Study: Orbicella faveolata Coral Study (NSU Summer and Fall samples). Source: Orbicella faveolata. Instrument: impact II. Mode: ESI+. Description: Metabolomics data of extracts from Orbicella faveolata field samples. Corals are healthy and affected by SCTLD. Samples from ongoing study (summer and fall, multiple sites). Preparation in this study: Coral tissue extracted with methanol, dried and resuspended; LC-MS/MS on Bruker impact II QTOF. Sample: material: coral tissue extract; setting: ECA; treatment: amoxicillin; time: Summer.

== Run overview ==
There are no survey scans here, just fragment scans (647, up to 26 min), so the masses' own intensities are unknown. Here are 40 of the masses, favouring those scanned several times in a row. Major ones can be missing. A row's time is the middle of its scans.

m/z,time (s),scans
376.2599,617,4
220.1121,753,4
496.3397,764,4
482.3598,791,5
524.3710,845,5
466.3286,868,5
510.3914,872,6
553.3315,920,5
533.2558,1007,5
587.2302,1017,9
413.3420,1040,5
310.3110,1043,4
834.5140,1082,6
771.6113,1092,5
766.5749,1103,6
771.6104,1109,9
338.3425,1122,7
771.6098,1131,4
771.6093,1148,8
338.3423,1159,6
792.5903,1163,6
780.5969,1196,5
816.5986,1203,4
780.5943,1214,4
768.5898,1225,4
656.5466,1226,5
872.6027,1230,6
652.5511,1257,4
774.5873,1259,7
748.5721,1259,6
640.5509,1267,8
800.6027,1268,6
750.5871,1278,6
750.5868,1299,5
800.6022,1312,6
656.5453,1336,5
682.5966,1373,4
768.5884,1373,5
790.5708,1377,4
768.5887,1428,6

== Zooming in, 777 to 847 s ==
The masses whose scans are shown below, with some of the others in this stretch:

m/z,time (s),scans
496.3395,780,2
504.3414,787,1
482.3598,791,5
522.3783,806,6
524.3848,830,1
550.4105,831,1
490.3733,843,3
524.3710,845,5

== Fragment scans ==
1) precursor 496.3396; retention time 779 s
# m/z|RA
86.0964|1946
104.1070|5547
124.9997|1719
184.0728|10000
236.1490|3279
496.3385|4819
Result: [M+H]+ of LPC 16:0, C24H50NO7P (rule-based lipid annotation).
Peak formulas, by exact mass:
86.0964 C5H12N+
104.1070 C5H14NO+
124.9997 C2H6O4P+
496.3385 C24H51NO7P+ precursor

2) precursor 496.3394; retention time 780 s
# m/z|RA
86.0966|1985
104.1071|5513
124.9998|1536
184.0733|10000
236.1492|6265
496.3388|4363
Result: [M+H]+ of LPC 16:0, C24H50NO7P (rule-based lipid annotation).
Peak formulas, by exact mass:
86.0966 C5H12N+
104.1071 C5H14NO+
124.9998 C2H6O4P+
496.3388 C24H51NO7P+ precursor

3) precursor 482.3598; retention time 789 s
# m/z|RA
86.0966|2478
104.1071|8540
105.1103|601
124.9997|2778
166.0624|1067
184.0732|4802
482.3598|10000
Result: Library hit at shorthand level: LPC O-16:0 | C24H52NO6P | [M+H]+. Branching and the place of the chain on the backbone are not determined.
Peak formulas, by exact mass:
86.0966 C5H12N+
104.1071 C5H14NO+
124.9997 C2H6O4P+
166.0624 C5H13NO3P+
482.3598 C24H53NO6P+ precursor

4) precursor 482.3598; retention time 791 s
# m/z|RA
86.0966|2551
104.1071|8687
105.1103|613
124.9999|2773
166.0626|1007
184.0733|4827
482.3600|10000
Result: Lipid LPC O-16:0 (C24H52NO6P, [M+H]+), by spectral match.
Peak formulas, by exact mass:
86.0966 C5H12N+
104.1071 C5H14NO+
124.9999 C2H6O4P+
166.0626 C5H13NO3P+
482.3600 C24H53NO6P+ precursor

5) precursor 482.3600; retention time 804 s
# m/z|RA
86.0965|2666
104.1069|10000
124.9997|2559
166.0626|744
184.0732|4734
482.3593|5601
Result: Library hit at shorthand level: LPC O-16:0 | C24H52NO6P | [M+H]+.
Peak formulas, by exact mass:
86.0965 C5H12N+
104.1069 C5H14NO+
124.9997 C2H6O4P+
166.0626 C5H13NO3P+
482.3593 C24H53NO6P+ precursor

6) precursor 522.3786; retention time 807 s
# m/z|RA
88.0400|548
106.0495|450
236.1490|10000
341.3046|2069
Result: [M+H]+ of LDGTS 20:4, C30H51NO6 (rule-based lipid annotation).
Peak formulas, by exact mass:
88.0400 C3H6NO2+
106.0495 C3H8NO3+
236.1490 C10H22NO5+
341.3046 C21H41O3+ loss of C9H11NO3

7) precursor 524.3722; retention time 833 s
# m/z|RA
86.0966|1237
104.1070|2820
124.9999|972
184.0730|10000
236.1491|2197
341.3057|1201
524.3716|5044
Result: LPC 18:0, C26H54NO7P, [M+H]+; lysophosphatidylcholine by its class-specific fragments.
Peak formulas, by exact mass:
86.0966 C5H12N+
104.1070 C5H14NO+
124.9999 C2H6O4P+
341.3057 C21H41O3+ loss of C5H14NO4P
524.3716 C26H55NO7P+ precursor

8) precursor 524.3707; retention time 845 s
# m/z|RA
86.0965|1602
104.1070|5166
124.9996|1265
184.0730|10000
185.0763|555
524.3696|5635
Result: Lipid: LPC 18:0 (C26H54NO7P, [M+H]+).
Peak formulas, by exact mass:
86.0965 C5H12N+
104.1070 C5H14NO+
124.9996 C2H6O4P+
524.3696 C26H55NO7P+ precursor

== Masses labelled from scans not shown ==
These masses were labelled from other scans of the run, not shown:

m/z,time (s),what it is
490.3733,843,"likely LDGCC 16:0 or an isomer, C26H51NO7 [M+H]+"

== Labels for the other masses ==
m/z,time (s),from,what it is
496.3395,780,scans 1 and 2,"LPC 16:0, C24H50NO7P [M+H]+"
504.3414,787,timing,probably [M+Na]+ of the molecule that gives 482.3598 (putatively LPC O-16:0)
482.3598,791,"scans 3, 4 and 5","putatively LPC O-16:0, C24H52NO6P [M+H]+"
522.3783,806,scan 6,"LDGTS 20:4, C30H51NO6 [M+H]+"
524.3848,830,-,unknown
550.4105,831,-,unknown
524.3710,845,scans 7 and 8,"LPC 18:0, C26H54NO7P [M+H]+"

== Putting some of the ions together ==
- At 791 s, 2 masses probably come from one molecule, putatively LPC O-16:0 (C24H52NO6P): 482.3598 [M+H]+ and 504.3414 [M+Na]+.